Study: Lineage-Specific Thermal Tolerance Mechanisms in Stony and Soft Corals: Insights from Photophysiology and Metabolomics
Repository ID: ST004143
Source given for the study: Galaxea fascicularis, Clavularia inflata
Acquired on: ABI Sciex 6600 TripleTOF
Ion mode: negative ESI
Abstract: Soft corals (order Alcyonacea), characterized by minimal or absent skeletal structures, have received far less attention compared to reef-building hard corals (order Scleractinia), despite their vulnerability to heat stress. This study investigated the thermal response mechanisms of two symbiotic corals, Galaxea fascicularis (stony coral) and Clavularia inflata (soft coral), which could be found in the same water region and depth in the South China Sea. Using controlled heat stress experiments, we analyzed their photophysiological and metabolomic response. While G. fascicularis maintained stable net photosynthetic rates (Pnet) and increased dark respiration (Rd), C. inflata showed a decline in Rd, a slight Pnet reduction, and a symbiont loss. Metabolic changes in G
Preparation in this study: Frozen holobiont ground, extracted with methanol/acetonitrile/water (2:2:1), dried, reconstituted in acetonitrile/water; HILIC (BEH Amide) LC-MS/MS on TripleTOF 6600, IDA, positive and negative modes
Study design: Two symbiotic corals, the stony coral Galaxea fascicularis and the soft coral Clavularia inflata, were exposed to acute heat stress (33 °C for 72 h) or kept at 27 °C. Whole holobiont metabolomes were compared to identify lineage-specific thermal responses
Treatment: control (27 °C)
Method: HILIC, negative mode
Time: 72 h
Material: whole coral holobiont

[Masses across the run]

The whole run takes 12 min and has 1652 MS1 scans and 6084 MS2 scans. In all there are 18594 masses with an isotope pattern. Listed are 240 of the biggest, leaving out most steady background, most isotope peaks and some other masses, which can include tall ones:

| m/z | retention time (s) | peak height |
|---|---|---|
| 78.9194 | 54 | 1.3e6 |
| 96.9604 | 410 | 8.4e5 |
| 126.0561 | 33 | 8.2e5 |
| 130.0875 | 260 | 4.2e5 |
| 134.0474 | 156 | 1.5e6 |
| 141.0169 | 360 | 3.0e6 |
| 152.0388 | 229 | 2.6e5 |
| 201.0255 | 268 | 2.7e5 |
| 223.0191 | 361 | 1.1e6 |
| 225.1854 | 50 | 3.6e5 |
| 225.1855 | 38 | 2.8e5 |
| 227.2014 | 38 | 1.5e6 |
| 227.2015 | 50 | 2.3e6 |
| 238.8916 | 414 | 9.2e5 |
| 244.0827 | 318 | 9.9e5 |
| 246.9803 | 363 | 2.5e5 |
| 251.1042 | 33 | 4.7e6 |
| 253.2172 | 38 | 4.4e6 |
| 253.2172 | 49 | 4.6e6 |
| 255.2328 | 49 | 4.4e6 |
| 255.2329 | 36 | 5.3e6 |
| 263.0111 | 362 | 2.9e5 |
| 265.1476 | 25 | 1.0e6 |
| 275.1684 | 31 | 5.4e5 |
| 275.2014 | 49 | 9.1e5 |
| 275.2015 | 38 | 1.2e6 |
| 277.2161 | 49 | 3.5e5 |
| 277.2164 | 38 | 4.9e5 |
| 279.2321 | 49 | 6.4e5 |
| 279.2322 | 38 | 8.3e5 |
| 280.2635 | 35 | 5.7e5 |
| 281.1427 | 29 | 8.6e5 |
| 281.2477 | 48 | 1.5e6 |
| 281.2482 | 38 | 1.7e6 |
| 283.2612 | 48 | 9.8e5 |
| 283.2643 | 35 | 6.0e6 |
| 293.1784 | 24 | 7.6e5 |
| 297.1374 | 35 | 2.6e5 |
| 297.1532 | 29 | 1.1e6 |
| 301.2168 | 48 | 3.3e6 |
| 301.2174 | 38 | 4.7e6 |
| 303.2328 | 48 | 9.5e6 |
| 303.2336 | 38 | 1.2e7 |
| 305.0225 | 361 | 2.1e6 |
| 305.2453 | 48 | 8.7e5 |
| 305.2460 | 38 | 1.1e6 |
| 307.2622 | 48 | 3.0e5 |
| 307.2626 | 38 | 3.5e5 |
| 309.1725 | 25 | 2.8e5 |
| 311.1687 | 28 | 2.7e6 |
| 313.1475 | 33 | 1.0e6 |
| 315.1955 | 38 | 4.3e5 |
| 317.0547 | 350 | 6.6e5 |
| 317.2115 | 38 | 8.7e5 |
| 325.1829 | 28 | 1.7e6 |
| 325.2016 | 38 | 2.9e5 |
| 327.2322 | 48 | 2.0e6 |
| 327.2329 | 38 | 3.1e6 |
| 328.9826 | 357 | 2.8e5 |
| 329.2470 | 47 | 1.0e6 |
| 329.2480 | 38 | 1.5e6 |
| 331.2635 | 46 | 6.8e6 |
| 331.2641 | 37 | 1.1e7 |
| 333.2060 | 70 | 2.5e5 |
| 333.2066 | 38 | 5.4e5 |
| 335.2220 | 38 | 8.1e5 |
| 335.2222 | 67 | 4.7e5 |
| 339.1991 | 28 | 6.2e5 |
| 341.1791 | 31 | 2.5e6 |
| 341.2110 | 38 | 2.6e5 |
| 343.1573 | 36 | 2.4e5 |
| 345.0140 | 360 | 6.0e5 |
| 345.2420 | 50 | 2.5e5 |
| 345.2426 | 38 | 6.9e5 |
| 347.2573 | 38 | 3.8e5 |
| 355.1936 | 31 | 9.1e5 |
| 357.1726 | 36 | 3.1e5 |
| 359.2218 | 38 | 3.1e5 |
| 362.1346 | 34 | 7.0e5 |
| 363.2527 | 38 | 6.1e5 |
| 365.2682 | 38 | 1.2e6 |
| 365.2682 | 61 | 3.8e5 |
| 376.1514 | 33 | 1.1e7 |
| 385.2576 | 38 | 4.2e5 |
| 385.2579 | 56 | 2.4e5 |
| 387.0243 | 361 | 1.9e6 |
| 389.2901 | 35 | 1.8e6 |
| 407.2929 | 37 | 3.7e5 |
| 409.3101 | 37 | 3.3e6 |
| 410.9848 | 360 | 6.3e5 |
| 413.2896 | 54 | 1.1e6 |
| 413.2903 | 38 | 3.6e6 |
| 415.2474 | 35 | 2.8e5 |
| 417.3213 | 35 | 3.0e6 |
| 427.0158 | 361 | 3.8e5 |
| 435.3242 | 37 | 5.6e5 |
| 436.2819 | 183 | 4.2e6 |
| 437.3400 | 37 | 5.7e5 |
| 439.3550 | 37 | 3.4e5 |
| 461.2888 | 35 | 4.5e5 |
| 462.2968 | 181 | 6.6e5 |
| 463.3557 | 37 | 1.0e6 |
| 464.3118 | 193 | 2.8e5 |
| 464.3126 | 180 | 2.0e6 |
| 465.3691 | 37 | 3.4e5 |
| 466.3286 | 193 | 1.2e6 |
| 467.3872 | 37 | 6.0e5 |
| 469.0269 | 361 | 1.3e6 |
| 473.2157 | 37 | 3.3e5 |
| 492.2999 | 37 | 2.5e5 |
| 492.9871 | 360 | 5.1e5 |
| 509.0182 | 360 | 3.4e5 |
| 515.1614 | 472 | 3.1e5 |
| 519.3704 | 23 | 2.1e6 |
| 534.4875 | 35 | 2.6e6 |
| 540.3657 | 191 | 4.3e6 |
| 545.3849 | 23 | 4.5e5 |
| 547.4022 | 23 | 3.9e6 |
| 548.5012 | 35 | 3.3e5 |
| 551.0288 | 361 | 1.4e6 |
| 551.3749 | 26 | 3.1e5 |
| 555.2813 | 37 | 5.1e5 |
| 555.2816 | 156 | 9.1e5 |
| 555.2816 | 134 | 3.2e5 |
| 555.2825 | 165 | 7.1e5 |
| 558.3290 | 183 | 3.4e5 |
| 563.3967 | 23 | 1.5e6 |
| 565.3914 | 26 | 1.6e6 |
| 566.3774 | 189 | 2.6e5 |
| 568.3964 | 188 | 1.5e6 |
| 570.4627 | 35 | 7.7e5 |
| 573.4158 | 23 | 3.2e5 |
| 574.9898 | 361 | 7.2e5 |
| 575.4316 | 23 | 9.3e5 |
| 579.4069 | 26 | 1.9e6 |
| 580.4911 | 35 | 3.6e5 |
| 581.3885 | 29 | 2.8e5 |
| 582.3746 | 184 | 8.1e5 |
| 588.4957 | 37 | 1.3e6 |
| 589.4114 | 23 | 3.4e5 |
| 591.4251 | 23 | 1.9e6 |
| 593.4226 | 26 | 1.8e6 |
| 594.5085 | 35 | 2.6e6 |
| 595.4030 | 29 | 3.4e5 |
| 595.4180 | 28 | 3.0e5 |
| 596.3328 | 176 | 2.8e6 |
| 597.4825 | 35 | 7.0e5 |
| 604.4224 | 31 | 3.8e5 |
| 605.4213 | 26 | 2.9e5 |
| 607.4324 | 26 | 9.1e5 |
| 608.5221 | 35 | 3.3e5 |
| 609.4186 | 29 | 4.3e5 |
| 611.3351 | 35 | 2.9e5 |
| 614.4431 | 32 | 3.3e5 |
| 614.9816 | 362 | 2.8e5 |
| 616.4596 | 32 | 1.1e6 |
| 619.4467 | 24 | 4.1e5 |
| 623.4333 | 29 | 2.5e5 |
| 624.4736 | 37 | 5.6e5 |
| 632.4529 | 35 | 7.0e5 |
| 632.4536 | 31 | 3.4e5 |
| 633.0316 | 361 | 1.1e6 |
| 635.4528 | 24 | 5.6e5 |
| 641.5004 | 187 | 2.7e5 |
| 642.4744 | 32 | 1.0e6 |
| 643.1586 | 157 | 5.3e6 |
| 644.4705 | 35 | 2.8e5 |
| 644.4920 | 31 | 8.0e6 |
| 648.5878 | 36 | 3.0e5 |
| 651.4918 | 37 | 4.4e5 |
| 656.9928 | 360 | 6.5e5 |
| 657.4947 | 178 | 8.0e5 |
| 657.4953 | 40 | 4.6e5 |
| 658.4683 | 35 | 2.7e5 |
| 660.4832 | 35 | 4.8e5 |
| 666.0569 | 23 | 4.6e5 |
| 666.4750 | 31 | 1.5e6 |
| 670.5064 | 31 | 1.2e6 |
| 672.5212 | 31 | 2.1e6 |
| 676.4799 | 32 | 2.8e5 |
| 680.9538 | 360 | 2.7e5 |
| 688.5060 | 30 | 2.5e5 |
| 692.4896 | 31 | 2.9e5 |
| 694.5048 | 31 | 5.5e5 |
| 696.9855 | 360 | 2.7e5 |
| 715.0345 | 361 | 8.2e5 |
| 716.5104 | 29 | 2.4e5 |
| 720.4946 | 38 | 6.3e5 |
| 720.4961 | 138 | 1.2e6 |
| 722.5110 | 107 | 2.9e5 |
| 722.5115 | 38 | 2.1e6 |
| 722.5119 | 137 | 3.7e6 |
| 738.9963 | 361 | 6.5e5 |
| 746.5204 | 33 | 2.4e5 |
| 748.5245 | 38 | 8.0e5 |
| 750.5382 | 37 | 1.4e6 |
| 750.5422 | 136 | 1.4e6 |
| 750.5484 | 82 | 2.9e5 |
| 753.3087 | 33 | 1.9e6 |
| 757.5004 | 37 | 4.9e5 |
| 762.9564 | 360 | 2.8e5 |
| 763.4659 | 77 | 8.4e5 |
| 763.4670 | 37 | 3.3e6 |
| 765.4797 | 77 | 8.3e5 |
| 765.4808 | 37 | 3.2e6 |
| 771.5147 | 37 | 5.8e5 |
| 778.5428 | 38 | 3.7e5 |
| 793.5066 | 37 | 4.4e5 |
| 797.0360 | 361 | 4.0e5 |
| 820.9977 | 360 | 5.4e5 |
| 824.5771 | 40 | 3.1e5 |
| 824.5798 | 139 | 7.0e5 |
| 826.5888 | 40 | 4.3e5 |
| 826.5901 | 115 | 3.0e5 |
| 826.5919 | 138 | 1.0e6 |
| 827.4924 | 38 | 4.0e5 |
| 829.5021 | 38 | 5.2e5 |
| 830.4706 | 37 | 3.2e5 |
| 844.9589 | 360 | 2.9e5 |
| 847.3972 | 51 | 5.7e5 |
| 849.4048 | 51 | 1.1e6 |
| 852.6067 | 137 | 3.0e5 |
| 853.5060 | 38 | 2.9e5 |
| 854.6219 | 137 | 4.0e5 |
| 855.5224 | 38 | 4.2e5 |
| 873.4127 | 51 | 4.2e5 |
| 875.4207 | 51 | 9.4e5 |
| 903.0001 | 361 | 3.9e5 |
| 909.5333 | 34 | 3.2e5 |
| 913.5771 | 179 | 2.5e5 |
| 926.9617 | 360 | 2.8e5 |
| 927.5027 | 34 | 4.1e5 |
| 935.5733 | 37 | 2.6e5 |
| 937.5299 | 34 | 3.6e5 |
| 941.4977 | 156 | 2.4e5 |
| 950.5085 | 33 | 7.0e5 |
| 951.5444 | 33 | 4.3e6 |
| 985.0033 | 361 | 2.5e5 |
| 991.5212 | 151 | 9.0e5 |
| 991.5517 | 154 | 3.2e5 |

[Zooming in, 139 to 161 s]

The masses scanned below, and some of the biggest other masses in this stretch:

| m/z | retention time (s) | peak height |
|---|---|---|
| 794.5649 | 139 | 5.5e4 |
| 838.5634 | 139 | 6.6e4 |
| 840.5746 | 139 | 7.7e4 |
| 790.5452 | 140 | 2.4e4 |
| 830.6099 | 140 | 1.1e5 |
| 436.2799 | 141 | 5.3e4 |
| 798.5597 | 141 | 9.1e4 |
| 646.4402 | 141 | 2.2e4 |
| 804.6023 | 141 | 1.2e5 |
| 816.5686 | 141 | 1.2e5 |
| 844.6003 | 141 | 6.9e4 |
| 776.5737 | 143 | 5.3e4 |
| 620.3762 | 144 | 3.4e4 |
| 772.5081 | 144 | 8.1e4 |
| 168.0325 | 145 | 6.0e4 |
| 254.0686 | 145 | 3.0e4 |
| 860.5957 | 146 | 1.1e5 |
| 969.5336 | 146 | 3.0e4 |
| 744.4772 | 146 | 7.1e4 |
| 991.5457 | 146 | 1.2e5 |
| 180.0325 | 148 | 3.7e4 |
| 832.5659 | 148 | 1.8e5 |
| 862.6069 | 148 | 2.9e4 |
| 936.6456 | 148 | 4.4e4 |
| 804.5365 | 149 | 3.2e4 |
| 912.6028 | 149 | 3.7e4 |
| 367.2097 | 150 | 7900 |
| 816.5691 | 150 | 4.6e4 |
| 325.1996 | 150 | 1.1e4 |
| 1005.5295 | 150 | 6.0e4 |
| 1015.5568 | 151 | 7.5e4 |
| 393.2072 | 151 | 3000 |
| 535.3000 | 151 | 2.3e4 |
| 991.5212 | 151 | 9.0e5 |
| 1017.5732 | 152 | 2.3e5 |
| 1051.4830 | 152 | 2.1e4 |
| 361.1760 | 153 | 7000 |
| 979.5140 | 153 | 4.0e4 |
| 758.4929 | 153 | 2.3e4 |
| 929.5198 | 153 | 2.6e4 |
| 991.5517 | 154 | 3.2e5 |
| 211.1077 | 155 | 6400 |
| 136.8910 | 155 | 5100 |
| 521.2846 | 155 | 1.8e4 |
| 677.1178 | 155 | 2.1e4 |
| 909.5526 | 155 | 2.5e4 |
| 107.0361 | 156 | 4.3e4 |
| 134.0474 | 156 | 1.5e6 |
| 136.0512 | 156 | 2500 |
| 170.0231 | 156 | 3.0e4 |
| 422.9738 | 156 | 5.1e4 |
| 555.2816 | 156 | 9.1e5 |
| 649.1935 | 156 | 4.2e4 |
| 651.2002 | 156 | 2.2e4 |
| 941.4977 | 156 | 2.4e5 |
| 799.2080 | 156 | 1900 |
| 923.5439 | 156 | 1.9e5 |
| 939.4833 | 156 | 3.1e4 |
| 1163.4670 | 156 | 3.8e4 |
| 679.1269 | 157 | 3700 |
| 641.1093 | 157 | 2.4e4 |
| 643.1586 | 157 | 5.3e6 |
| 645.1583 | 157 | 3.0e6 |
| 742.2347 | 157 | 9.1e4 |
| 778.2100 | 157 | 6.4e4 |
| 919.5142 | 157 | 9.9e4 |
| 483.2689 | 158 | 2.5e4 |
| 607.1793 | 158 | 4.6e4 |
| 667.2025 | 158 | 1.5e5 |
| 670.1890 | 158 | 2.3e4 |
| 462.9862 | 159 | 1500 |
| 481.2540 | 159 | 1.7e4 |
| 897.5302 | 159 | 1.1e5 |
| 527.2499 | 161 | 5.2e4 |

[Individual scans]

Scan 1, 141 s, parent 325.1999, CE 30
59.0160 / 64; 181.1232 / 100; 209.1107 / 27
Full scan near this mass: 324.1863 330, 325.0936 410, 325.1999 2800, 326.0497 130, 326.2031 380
Ion formula probably C18H29O5-. Estimated probability 0.54.

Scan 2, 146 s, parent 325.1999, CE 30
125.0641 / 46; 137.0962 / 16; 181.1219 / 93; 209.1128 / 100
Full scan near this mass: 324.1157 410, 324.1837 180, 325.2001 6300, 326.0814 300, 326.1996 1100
Ion formula probably C18H29O5-. A better scan would help confirm this. Some main peaks are unassigned, so the spectrum may be mixed.

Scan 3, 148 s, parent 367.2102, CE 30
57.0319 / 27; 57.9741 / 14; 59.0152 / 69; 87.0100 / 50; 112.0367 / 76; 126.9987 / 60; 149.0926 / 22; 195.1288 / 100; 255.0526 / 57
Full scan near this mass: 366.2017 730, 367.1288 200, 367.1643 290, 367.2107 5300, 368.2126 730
Ion formula probably C20H31O6-. A better scan would help confirm this. Some main peaks are unassigned, so the spectrum may be mixed.

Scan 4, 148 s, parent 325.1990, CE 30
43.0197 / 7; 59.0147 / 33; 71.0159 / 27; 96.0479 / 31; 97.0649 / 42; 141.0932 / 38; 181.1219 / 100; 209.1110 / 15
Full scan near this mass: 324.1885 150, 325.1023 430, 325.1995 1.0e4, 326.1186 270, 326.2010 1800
Ion formula probably C18H29O5-. A better scan would help confirm this.

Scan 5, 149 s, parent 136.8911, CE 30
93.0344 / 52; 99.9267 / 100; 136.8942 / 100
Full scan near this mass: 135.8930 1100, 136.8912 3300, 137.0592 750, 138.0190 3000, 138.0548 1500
Reads as inorganic or metal-containing ion. A better scan would help confirm this. Estimated probability 0.77.

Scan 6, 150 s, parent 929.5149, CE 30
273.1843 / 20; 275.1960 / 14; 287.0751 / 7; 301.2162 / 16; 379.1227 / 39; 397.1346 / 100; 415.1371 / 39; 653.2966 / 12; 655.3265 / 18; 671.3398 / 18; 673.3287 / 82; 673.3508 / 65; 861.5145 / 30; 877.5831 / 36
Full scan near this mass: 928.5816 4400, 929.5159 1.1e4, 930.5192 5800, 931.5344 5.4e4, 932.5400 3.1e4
Peaks explained: 673.3508 C37H54O9P-, 655.3265 C33H52O11P-, 301.2162 C20H29O2-, 273.1843 C18H25O2-. Ion formula probably C51H78O13P-.

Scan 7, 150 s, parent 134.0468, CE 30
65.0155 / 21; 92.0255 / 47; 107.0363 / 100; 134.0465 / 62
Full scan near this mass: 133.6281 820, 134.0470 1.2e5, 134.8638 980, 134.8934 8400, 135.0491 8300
Neutral losses: CHN (hydrogen cyanide) to 107.0363. Level 2: Adenine | C5H5N5 | [M-H]- | Nc1ncnc2nc[nH]c12. (Organoheterocyclic compounds / Imidazopyrimidines)

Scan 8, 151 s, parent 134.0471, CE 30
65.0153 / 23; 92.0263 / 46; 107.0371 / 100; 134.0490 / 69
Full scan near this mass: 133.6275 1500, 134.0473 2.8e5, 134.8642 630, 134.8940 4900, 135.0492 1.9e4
The precursor loses CHN (hydrogen cyanide) to 107.0371. [M-H]- of Adenine (C5H5N5); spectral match. Nc1ncnc2nc[nH]c12. Class: Organoheterocyclic compounds / Imidazopyrimidines.

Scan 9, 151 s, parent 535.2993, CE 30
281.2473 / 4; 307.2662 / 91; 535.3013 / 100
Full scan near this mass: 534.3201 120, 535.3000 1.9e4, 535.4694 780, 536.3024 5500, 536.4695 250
Assigned product ions: 307.2662 C20H35O2-, 281.2473 C18H33O2-. A weak lead: LPG 20:2, C26H49O9P, [M-H]-. Estimated probability 0.61.

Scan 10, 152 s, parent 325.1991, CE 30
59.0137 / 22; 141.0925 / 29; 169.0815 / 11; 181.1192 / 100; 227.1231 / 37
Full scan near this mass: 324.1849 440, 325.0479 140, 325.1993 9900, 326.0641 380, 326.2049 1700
Ion formula probably C18H29O5-. A better scan would help confirm this. Some main peaks are unassigned, so the spectrum may be mixed.

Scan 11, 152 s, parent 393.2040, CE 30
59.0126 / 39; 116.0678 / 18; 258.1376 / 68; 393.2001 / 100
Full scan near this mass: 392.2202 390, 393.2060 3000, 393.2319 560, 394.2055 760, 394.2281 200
C20H29N2O6-; most likely C20H30N2O6 as [M-H]-. No structure assigned. A better scan would help confirm this. Estimated probability 0.74.

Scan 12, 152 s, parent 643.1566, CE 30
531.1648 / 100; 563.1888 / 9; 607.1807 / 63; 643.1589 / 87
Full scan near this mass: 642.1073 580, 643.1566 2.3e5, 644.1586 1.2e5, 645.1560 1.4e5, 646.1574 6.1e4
Precursor loses HCl to 607.1807. Candidate ion formulas, none certain: C32H32ClO12-, score 0.12. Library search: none.

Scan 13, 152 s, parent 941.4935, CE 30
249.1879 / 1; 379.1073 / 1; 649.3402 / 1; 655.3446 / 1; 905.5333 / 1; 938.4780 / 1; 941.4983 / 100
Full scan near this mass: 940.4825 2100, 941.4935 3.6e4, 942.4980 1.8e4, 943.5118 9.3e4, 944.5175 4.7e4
Ion formula probably C49H79ClO13P-. Another ion of the same compound would help confirm this.

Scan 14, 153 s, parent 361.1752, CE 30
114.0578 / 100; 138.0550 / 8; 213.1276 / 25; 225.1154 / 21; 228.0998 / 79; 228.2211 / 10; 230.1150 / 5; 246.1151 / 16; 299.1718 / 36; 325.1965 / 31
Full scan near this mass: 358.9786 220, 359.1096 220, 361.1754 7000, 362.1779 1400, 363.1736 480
Assigned product ions: 213.1276 C15H17O-, 138.0550 C7H8NO2-. Ion formula probably C19H25N2O5-.

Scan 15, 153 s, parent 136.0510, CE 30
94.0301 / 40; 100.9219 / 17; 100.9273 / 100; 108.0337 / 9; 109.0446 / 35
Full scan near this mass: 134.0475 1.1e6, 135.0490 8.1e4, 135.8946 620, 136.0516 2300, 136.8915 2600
C6H6N3O-; most likely C6H7N3O as [M-H]-. No structure assigned. Some main peaks are unassigned, so the spectrum may be mixed.

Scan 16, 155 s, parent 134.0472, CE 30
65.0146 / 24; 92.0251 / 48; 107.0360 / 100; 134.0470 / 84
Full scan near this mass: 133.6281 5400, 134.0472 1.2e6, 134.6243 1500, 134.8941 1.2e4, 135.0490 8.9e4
Neutral losses: CHN (hydrogen cyanide) to 107.0360. Level 2: Adenine | C5H5N5 | [M-H]- | Nc1ncnc2nc[nH]c12. Compound class: Organoheterocyclic compounds > Imidazopyrimidines.

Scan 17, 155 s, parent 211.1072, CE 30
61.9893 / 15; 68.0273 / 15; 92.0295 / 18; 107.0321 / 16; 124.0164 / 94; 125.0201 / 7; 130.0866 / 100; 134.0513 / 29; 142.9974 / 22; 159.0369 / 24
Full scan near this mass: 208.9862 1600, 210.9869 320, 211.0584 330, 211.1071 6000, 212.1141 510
Candidate ion formulas, none certain: C10H15N2O3-, score 0.30. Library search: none.

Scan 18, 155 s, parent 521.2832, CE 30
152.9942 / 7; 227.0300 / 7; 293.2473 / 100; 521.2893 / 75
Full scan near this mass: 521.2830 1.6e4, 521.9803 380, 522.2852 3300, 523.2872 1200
C25H46O9P-; most likely C25H47O9P as [M-H]-. No structure assigned. Estimated probability 0.99.

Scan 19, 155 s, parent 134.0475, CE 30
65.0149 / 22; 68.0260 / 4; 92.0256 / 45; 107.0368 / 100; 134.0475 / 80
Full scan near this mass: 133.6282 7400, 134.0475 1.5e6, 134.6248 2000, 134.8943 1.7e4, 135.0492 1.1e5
Peaks explained: 107.0368 C4H3N4-, 92.0256 C4H2N3-, 65.0149 C3HN2-. Adenine, C5H5N5, [M-H]-, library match (level 2). SMILES Nc1ncnc2nc[nH]c12

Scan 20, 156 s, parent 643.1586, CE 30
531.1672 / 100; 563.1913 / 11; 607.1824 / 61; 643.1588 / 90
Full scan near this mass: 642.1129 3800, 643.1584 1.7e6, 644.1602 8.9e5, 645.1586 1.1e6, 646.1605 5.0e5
Precursor loses HCl to 607.1824, HPO3 to 563.1913. Formula: undetermined. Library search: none.

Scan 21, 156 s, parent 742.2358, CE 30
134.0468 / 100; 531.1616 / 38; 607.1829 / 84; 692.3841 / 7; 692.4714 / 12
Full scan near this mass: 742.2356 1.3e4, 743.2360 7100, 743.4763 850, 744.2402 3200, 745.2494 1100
Candidate ion formulas, none certain: C29H44NO21-, score 0.19; C36H40NO16-, score 0.18. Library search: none.

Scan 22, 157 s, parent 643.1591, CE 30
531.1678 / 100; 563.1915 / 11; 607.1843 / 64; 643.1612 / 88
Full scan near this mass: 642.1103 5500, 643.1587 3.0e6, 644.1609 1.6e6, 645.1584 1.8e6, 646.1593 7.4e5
Precursor loses HCl to 607.1843, HPO3 to 563.1915. Formula: undetermined. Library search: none.

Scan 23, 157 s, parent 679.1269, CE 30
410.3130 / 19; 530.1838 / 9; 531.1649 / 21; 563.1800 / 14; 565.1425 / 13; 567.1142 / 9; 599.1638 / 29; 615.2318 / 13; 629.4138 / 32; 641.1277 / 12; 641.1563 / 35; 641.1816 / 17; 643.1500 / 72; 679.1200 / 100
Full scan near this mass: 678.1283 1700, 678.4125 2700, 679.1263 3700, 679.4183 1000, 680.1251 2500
Precursor loses HCl to 643.1500, HPO3 to 599.1638. Formula: undetermined. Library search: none.

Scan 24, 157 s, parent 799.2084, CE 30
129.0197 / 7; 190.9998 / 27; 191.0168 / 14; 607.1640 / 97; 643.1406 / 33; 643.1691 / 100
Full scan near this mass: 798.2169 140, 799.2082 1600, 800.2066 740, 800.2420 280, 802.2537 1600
Peaks explained: 643.1691 C31H31O15-, 129.0197 C5H5O4-. Ion formula probably C38H39O19-. Estimated probability 0.51.

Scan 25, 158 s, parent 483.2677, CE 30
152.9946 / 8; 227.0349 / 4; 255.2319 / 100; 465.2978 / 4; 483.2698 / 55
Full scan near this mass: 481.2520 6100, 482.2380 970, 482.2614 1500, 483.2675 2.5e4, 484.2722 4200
Fragment formulas: 255.2319 C16H31O2-, 152.9946 C3H6O5P-. A weak lead: LPG 16:0, C22H45O9P, [M-H]-. Estimated probability 0.65.

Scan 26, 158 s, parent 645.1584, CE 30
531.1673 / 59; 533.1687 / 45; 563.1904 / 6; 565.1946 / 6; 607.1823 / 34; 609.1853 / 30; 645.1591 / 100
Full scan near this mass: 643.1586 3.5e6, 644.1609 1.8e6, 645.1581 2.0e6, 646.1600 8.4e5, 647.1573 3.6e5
Precursor loses HCl to 609.1853, HPO3 to 565.1946. Formula: undetermined. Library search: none.

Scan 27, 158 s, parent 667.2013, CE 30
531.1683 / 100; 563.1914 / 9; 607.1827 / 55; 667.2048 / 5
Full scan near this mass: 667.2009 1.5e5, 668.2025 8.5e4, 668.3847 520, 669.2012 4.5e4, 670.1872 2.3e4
Precursor loses C2H4O2 to 607.1827. Assigned product ions: 607.1827 C32H31O12-, 563.1914 C31H31O10-. Ion formula probably C34H35O14-. Estimated probability 0.57.

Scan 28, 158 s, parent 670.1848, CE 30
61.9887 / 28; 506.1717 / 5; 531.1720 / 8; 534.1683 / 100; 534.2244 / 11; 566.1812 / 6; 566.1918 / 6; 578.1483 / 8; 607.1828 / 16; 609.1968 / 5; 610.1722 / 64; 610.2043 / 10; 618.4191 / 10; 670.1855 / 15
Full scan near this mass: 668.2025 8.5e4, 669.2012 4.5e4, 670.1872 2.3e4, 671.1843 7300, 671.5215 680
Candidate ion formulas, none certain: C29H37NO15P-, score 0.12. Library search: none.

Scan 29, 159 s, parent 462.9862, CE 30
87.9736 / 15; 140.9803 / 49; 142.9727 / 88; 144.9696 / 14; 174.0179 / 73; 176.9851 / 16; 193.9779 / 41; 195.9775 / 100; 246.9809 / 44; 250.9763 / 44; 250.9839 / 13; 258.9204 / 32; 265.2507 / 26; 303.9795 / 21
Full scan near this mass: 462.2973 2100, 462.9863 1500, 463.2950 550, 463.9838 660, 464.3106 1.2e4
Reads as inorganic or metal-containing ion. A better scan would help confirm this. Estimated probability 0.74.

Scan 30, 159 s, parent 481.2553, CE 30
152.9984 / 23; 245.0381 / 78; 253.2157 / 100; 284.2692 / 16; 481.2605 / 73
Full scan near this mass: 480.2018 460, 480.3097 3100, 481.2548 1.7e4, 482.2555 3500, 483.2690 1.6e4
A weak lead: LPG 16:1, C22H43O9P, [M-H]-. Estimated probability 0.83.

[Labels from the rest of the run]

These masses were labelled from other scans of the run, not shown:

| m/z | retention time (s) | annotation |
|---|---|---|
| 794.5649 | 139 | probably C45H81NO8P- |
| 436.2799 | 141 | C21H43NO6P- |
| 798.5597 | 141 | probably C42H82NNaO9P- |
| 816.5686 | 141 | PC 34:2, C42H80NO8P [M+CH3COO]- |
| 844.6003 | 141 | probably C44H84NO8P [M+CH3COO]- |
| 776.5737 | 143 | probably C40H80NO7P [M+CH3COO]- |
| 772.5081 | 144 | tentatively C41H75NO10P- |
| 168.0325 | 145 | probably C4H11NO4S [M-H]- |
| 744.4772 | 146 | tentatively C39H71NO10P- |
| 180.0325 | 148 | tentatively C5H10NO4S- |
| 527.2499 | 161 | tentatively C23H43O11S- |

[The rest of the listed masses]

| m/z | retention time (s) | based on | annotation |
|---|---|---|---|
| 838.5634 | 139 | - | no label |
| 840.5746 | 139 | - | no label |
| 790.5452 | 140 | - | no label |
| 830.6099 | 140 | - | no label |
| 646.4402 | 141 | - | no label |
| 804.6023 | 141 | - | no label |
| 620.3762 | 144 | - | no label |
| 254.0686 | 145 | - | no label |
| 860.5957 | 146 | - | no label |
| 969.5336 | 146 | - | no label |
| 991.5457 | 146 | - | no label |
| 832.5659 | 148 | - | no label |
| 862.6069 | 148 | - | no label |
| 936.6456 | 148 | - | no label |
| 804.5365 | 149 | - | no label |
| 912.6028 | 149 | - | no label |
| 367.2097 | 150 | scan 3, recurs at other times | tentatively C20H31O6- (the spectrum may be mixed) (perhaps background, or a peak's tail) |
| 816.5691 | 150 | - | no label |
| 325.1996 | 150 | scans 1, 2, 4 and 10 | tentatively C18H29O5- |
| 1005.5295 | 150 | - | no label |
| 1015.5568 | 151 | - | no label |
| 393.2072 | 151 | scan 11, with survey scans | probably an isotope peak of 391.2090, and not the ion that its scan alone suggests |
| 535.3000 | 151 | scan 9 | tentatively LPG 20:2, C26H49O9P [M-H]- |
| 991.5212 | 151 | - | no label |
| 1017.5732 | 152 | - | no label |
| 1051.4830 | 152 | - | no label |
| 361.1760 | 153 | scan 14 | tentatively C19H25N2O5- |
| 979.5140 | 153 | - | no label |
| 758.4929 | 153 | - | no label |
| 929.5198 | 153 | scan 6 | tentatively C51H78O13P- |
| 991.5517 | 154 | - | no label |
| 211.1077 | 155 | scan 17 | no label |
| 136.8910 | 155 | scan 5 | probably an inorganic or metal-containing ion |
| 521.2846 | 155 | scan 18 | probably C25H47O9P [M-H]- |
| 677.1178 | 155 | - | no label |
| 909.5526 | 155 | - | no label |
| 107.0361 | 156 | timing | probably an in-source fragment of the molecule that gives 134.0474 (putatively Adenine) |
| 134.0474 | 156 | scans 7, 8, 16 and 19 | putatively Adenine, C5H5N5 [M-H]- |
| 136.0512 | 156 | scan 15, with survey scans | probably an isotope peak of 134.0474, and not the ion that its scan alone suggests |
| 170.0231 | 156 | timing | probably [M+Cl]- of the molecule that gives 134.0474 (putatively Adenine) |
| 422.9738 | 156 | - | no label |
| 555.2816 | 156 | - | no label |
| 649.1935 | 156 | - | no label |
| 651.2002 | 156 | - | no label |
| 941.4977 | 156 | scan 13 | tentatively C49H79ClO13P- |
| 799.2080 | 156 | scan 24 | tentatively C38H39O19- |
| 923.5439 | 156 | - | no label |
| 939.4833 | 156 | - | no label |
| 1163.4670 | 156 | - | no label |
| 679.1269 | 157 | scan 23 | no label |
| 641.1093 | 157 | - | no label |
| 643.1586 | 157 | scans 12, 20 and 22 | no label |
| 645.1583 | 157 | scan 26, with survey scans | probably an isotope peak of 643.1586 |
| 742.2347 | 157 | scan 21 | no label |
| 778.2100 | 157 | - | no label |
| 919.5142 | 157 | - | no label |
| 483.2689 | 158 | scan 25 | tentatively LPG 16:0, C22H45O9P [M-H]- |
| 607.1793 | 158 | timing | probably an in-source fragment of the molecule that gives 667.2025 (tentatively C34H35O14-) |
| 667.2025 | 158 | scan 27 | tentatively C34H35O14- |
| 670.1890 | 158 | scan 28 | no label |
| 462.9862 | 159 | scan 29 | probably an inorganic or metal-containing ion |
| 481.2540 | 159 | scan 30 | tentatively LPG 16:1, C22H43O9P [M-H]- |
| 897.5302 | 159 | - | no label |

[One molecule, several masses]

- At 156 s, 3 masses probably come from one molecule, putatively Adenine (C5H5N5): 134.0474 [M-H]-, 170.0231 [M+Cl]- and 107.0361 fragment.